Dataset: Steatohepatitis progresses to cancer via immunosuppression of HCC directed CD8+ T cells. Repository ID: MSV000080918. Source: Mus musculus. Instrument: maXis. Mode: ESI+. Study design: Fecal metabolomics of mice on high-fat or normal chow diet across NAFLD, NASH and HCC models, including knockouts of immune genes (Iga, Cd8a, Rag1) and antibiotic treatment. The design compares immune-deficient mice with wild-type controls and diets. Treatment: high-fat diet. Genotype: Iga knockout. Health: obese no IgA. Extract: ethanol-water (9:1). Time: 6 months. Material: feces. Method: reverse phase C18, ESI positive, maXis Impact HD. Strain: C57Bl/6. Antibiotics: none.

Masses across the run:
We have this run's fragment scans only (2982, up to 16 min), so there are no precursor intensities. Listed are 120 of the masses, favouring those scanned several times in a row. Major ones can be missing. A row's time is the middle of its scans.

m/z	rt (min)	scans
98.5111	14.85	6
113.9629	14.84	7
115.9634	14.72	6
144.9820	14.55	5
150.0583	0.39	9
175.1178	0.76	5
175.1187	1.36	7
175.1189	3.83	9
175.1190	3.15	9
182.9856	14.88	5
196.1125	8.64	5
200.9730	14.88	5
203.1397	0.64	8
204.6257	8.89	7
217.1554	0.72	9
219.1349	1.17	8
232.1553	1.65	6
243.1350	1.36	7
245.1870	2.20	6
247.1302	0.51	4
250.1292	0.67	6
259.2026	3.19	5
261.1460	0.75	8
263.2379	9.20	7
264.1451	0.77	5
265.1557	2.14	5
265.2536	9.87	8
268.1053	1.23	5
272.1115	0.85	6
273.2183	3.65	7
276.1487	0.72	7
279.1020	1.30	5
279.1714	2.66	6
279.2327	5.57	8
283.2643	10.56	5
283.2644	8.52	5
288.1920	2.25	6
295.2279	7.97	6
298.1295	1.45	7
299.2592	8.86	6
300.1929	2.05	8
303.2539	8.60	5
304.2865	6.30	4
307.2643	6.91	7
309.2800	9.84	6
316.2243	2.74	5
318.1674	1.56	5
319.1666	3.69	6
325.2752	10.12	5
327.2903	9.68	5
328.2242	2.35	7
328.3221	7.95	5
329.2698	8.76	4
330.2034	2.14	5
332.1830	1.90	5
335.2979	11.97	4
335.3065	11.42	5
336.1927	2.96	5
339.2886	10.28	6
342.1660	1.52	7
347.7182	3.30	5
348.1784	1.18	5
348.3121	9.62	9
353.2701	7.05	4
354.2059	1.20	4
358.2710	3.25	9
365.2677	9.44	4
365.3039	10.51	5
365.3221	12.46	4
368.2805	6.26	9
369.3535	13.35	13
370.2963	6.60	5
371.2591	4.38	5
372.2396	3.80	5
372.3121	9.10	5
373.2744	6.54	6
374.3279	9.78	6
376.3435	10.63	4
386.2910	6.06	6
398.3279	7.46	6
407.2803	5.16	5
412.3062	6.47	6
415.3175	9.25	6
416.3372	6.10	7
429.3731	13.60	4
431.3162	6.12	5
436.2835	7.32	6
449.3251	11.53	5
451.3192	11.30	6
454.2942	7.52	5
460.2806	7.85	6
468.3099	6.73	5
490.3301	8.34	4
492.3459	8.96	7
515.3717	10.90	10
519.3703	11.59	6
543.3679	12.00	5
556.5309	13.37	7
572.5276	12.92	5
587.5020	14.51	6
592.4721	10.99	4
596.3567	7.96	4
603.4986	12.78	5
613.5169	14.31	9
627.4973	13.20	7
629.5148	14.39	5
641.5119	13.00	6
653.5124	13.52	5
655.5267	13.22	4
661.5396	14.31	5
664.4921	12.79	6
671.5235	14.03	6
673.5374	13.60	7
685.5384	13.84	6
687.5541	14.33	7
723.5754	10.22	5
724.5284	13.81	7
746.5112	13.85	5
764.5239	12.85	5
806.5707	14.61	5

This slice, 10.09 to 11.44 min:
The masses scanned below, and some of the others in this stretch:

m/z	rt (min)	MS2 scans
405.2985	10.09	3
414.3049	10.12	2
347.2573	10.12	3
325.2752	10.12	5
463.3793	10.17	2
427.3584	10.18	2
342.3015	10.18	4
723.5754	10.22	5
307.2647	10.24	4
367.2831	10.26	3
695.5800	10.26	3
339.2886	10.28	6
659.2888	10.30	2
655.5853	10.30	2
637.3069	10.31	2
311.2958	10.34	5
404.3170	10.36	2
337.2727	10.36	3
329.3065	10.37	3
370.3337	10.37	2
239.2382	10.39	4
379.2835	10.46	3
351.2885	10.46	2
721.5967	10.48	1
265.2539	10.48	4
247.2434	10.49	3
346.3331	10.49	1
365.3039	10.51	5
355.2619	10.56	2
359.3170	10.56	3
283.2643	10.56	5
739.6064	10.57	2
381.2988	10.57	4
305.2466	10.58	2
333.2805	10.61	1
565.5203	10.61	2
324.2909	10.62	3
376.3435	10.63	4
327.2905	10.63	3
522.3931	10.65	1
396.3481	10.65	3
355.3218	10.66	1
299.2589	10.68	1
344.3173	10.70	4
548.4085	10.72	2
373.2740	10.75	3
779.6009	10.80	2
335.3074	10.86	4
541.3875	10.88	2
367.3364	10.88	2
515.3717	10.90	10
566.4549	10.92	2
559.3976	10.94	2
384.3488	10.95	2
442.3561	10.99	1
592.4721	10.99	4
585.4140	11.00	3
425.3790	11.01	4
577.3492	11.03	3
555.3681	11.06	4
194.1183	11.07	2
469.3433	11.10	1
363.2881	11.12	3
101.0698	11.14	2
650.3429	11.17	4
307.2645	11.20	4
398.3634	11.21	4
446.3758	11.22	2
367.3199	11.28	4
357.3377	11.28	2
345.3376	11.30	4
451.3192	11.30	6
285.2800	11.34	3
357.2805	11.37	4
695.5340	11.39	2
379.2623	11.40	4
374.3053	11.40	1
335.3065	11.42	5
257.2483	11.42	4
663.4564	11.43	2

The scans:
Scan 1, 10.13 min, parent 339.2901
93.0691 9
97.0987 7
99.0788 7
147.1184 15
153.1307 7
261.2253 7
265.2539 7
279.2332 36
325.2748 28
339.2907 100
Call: The ion is C21H39O3+.
Peak assignments: 93.0691 C7H9+ | 265.2539 C18H33O+ (loss of C3H6O2) | 279.2332 C18H31O2+ (loss of C3H8O) | 325.2748 C20H37O3+ (loss of CH2) | 339.2907 precursor

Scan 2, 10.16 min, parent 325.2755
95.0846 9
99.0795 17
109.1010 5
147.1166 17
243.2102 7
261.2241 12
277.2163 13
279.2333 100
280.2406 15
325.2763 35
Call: The ion is C20H37O3+.
Peak assignments: 95.0846 C7H11+ | 99.0795 C6H11O+ | 109.1010 C8H13+ | 147.1166 C11H15+ | 243.2102 C18H27+ | 277.2163 C18H29O2+ | 279.2333 C18H31O2+ (loss of C2H6O) | 325.2763 precursor

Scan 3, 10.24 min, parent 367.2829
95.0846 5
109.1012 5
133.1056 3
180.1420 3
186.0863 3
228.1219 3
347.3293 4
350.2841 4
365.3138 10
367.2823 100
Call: By mass alone: 109.1012 C8H13+, 95.0846 C7H11+. Formula: undetermined. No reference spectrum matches.

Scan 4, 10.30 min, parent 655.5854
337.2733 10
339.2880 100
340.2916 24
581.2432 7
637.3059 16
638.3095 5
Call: The ion is C38H80NaO6+.

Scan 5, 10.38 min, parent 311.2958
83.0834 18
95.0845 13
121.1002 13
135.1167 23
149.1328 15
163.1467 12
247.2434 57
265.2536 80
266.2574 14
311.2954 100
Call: Likely formula C20H38O2 ([M+H]+, ion C20H39O2+). Likely class: Fatty Acyls.
Peak assignments: 95.0845 C7H11+ | 121.1002 C9H13+ | 135.1167 C10H15+ | 149.1328 C11H17+ | 265.2536 C18H33O+ (loss of C2H6O) | 311.2954 precursor

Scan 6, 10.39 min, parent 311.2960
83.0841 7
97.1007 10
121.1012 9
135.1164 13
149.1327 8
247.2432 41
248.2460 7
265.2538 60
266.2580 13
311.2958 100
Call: Likely formula C20H38O2 ([M+H]+, ion C20H39O2+). Likely class: Fatty Acyls.
Peak assignments: 97.1007 C7H13+ | 121.1012 C9H13+ | 135.1164 C10H15+ | 149.1327 C11H17+ | 247.2432 C18H31+ | 265.2538 C18H33O+ (loss of C2H6O) | 311.2958 precursor

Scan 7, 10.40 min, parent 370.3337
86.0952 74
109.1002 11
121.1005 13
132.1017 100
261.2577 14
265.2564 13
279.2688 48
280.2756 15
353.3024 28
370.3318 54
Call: The ion is C22H44NO3+.
Peak assignments: 109.1002 C8H13+ | 121.1005 C9H13+ | 132.1017 C6H14NO2+ | 261.2577 C19H33+ | 279.2688 C19H35O+ (loss of C3H9NO2) | 353.3024 C22H41O3+ (loss of NH3) | 370.3318 precursor

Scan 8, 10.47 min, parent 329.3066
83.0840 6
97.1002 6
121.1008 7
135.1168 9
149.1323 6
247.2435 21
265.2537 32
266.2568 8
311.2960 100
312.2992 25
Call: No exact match. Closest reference: Methyl 12-hydroxyoctadecanoate, CCCCCCC(O)CCCCCCCCCCC(=O)OC ([M+H]+ 315.2894), shifted by +14.0157 (+CH2). 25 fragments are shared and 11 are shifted. Ion C20H41O3+, neutral C20H40O3. Most simply one more CH2 (methylated form or homolog), position undetermined. Treat the relationship as a lead only.
Peak assignments: 97.1002 C7H13+ | 121.1008 C9H13+ | 135.1168 C10H15+ | 149.1323 C11H17+ | 265.2537 C18H33O+ | 311.2960 C20H39O2+ (loss of H2O)

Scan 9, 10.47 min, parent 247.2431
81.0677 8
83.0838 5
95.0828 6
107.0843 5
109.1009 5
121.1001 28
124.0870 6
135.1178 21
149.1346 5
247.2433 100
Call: The ion is C18H31+. This scan alone may not settle the call.

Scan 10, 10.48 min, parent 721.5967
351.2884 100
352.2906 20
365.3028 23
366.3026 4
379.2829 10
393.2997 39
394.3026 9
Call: Ion formula probably C44H81O7+. This scan alone may not settle the call.
Peak assignments: 351.2884 C22H39O3+ | 365.3028 C23H41O3+ | 379.2829 C23H39O4+ | 393.2997 C24H41O4+

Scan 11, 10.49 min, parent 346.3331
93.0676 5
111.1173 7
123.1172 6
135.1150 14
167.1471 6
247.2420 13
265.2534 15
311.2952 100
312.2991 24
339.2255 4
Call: Likely formula C20H40O3 ([M+NH4]+, ion C20H44NO3+).
Candidates for C20H40O3 [M+NH4]+, with the chance of each: 13% ethyl 12-hydroxyoctadecanoate, CCCCCCC(O)CCCCCCCCCCC(=O)OCC | 10% ethyl 9-hydroxyoctadecanoate, CCCCCCCCCC(O)CCCCCCCC(=O)OCC | 6% ethyl 7-hydroxyoctadecanoate, CCCCCCCCCCCC(O)CCCCCC(=O)OCC | 4% CCCCCCCCCCC(O)CCCCCCC(=O)OCC (in silico) | 4% ethyl 10-hydroxyoctadecanoate, CCCCCCCCC(O)CCCCCCCCC(=O)OCC | 63% other
Peak assignments: 111.1173 C8H15+ | 123.1172 C9H15+ | 247.2420 C18H31+ | 265.2534 C18H33O+ | 311.2952 C20H39O2+ (loss of H2O + NH3)

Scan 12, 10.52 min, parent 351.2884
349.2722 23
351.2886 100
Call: Elutes with scan 11, and together they fit one molecule, C20H40O3, as [M+NH4]+ there and [M+Na]+ here. That would make the ion C20H40NaO3+.

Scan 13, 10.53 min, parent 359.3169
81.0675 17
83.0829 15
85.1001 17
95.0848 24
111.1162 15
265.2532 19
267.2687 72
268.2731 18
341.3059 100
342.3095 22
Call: Likely the lipid MG 18:0 (C21H42O4, [M+H]+).
Peak assignments: 85.1001 C6H13+ | 95.0848 C7H11+ | 111.1162 C8H15+ | 265.2532 C18H33O+ | 267.2687 C18H35O+ (loss of C3H8O3) | 341.3059 C21H41O3+ (loss of H2O)

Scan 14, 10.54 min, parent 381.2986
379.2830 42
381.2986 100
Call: Comes out with scan 13, and together they fit one molecule, C21H42O4, as [M+H]+ there and [M+Na]+ here. The ion is then C21H42NaO4+.

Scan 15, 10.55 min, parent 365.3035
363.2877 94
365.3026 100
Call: The ion is C21H42NaO3+. Another ion of the same compound would help confirm this.

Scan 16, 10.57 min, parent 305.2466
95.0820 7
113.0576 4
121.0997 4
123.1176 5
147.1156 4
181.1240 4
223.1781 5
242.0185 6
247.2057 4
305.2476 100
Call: Ion formula probably C20H33O2+. This scan alone may not settle the call.

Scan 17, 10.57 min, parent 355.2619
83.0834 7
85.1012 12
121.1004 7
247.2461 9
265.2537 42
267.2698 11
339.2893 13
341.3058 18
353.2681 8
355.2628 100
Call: Ion formula probably C22H36NaO2+. Another ion of the same compound would help confirm this.
Peak assignments: 85.1012 C6H13+ | 121.1004 C9H13+ | 265.2537 C18H33O+ (loss of C4H3NaO) | 355.2628 precursor

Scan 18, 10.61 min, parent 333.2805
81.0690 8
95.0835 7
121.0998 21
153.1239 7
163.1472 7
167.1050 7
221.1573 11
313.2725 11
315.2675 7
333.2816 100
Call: Precursor loses H2O to 315.2675, HF to 313.2725. By mass alone: 81.0690 C6H9+. Formula: undetermined. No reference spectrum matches.

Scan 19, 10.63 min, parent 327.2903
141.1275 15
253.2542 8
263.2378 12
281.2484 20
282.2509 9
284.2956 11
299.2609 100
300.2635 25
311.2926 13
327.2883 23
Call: Ion formula probably C20H39O3+. This scan alone may not settle the call.

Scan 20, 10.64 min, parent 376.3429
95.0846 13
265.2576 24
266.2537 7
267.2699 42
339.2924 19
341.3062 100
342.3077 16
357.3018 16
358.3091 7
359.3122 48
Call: Comes out with scan 13, and together they fit one molecule, C21H42O4, as [M+H]+ there and [M+NH4]+ here. So this ion is probably C21H46NO4+.

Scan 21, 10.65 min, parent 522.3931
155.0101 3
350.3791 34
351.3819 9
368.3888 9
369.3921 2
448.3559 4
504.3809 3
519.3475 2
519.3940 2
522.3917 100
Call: A weak lead: LPE O-22:1, C27H56NO6P, [M+H]+.
Peak assignments: 155.0101 C3H8O5P+ | 350.3791 C24H48N+ | 368.3888 C24H50NO+ | 448.3559 C24H51NO4P+ (loss of C3H6O2) | 504.3809 C27H55NO5P+ (loss of H2O) | 522.3917 precursor

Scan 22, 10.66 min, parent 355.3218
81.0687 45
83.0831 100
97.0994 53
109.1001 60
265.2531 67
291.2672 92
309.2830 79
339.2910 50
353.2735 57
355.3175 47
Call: Ion formula probably C22H43O3+. Much of the strong signal is not assigned to this ion.

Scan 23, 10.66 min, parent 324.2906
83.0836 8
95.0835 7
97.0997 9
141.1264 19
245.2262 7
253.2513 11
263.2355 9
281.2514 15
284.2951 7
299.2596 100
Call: Ion formula probably C20H38NO2+. Much of the strong signal is not assigned to this ion.

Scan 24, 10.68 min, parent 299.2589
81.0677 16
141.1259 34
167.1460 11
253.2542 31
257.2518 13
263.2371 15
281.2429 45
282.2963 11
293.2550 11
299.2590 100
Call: The ion is C18H35O3+.

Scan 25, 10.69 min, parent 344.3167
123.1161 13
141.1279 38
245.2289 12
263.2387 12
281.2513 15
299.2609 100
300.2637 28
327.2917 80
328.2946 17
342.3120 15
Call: The ion is C20H42NO3+. This scan alone may not settle the call.

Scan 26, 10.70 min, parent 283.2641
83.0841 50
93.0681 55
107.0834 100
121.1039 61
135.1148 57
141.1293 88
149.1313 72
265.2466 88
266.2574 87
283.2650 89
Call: Formula: undetermined. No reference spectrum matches.

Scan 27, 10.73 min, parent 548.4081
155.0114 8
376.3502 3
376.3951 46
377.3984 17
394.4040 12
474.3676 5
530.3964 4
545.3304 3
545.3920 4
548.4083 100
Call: A weak lead: LPE O-24:2, C29H58NO6P, [M+H]+. This scan alone may not settle the call.
Peak assignments: 376.3951 C26H50N+ | 394.4040 C26H52NO+ | 474.3676 C26H53NO4P+ (loss of C3H6O2) | 530.3964 C29H57NO5P+ (loss of H2O) | 548.4083 precursor

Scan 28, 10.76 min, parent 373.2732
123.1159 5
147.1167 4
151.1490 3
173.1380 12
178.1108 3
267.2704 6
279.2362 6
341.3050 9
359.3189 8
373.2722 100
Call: Ion formula probably C24H37O3+. This scan alone may not settle the call.

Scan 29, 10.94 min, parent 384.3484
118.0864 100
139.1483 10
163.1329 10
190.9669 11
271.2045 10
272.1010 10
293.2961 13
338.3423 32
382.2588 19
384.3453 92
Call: The ion is C23H46NO3+. Likely class: Carboxylic acids and derivatives.
Candidates for C23H45NO3 [M+H]+, with the chance of each: 14% 2-(octadecanoylamino)pentanoic acid, CCCCCCCCCCCCCCCCCC(=O)NC(CCC)C(=O)O | 86% other
Peak assignments: 118.0864 C5H12NO2+ | 139.1483 C10H19+ | 163.1329 C8H19O3+ | 338.3423 C22H44NO+ (loss of CH2O2) | 384.3453 precursor

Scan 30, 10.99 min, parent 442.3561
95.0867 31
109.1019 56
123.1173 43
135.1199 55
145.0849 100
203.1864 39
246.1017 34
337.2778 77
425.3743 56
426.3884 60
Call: By mass alone: 123.1173 C9H15+, 109.1019 C8H13+. Formula: undetermined. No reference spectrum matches.

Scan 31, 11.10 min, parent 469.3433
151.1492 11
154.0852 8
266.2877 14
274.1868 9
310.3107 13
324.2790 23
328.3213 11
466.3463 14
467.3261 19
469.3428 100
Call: Precursor loses C2H8NO4P to 328.3213. Formula: undetermined. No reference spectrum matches.

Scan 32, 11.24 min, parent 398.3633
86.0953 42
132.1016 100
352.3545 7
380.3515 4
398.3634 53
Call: Level 2: C24H47NO3 | [M+H]+ | CCCCCCCCCCCCCCCCCC(=O)NC(CC(C)C)C(=O)O The spectrum does not place double bonds or branches.
Peak assignments: 132.1016 C6H14NO2+ | 398.3634 precursor

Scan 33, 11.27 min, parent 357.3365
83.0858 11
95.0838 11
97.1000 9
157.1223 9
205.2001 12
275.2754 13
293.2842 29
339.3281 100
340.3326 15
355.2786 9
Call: Ion formula probably C22H45O3+.

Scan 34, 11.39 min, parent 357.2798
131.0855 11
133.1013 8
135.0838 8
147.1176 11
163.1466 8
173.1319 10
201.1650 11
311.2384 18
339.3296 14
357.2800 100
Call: The ion is C24H37O2+.
Peak assignments: 131.0855 C10H11+ | 133.1013 C10H13+ | 147.1176 C11H15+ | 173.1319 C13H17+ | 311.2384 C22H31O+ (loss of C2H6O) | 357.2800 precursor

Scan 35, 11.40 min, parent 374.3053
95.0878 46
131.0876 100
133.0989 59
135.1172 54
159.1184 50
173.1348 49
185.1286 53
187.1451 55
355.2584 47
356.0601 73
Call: Ion formula probably C24H40NO2+. Much of the strong signal is not assigned to this ion.

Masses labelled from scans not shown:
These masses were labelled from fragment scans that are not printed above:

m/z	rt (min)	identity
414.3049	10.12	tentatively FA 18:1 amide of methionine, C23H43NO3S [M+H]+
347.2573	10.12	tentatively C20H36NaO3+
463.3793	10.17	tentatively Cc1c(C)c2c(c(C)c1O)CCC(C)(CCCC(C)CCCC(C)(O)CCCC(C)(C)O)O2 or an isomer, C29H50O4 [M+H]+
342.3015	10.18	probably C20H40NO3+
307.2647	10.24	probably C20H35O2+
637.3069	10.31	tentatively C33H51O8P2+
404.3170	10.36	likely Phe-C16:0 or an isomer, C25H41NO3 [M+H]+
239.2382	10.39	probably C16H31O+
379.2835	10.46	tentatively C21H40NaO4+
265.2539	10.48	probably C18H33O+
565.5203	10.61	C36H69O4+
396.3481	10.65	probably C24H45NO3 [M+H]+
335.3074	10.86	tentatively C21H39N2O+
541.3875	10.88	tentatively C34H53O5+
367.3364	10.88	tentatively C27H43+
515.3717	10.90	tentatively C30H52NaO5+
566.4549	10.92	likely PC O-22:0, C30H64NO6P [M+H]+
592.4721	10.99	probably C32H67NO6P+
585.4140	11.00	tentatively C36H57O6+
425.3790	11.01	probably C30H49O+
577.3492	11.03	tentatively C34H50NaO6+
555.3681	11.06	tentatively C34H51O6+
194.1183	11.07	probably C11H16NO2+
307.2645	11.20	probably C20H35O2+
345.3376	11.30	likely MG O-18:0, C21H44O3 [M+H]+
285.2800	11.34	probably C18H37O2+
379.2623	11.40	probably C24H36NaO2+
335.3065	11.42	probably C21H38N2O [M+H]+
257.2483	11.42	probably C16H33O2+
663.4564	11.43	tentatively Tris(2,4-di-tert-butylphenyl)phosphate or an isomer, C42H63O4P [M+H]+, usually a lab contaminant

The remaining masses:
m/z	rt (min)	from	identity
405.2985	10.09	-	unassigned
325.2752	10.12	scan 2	C20H37O3+
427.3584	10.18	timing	probably [M+H-2H2O]+ of the molecule that gives 463.3793 (C29H50O4)
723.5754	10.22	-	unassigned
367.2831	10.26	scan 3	unassigned
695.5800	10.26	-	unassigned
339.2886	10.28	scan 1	C21H39O3+
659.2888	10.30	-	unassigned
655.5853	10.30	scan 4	C38H80NaO6+
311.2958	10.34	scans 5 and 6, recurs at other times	probably C20H38O2 [M+H]+ (perhaps background, or a peak's tail)
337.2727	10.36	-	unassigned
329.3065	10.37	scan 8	probably C20H40O3 [M+H]+
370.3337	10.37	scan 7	C22H44NO3+
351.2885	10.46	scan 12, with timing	probably [M+Na]+ of the molecule that gives 346.3331 (C20H40O3)
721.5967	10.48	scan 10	tentatively C44H81O7+
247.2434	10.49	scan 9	probably C18H31+
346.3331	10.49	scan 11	probably C20H40O3 [M+NH4]+
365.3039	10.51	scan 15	probably C21H42NaO3+
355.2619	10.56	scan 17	tentatively C22H36NaO2+
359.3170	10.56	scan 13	likely MG 18:0, C21H42O4 [M+H]+
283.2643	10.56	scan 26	unassigned
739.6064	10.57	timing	probably [2M+Na]+ of the molecule that gives 359.3170 (likely MG 18:0)
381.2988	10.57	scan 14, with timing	probably [M+Na]+ of the molecule that gives 359.3170 (likely MG 18:0)
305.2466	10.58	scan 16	tentatively C20H33O2+
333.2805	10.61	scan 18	unassigned
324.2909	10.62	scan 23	tentatively C20H38NO2+ (the spectrum may be mixed)
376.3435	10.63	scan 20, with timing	probably [M+NH4]+ of the molecule that gives 359.3170 (likely MG 18:0)
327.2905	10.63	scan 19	tentatively C20H39O3+
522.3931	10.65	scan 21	tentatively LPE O-22:1, C27H56NO6P [M+H]+
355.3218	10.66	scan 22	tentatively C22H43O3+ (the spectrum may be mixed)
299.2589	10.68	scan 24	probably C18H35O3+
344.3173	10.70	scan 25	probably C20H42NO3+
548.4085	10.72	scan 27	tentatively LPE O-24:2, C29H58NO6P [M+H]+
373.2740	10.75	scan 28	tentatively C24H37O3+
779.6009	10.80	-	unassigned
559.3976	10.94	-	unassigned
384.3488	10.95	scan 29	C23H46NO3+
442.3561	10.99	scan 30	unassigned
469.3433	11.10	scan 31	unassigned
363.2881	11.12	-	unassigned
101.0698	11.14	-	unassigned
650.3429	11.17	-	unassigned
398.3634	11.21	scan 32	putatively CCCCCCCCCCCCCCCCCC(=O)NC(CC(C)C)C(=O)O or an isomer, C24H47NO3 [M+H]+
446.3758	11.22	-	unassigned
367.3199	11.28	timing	probably [M+Na]+ of the molecule that gives 345.3376 (likely MG O-18:0)
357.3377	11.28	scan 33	tentatively C22H45O3+
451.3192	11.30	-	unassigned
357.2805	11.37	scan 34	C24H37O2+
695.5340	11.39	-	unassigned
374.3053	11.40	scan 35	tentatively C24H40NO2+ (the spectrum may be mixed)

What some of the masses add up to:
- At 10.17 min, 2 masses probably come from one molecule, tentatively Cc1c(C)c2c(c(C)c1O)CCC(C)(CCCC(C)CCCC(C)(O)CCCC(C)(C)O)O2 or an isomer (C29H50O4): 463.3793 [M+H]+ and 427.3584 [M+H-2H2O]+.
- At 10.49 min, 2 masses probably come from one molecule, C20H40O3: 346.3331 [M+NH4]+ and 351.2885 [M+Na]+.
- At 10.56 min, 4 masses probably come from one molecule, likely MG 18:0 (C21H42O4): 359.3170 [M+H]+, 381.2988 [M+Na]+, 376.3435 [M+NH4]+ and 739.6064 [2M+Na]+.
- At 11.30 min, 2 masses probably come from one molecule, likely MG O-18:0 (C21H44O3): 345.3376 [M+H]+ and 367.3199 [M+Na]+.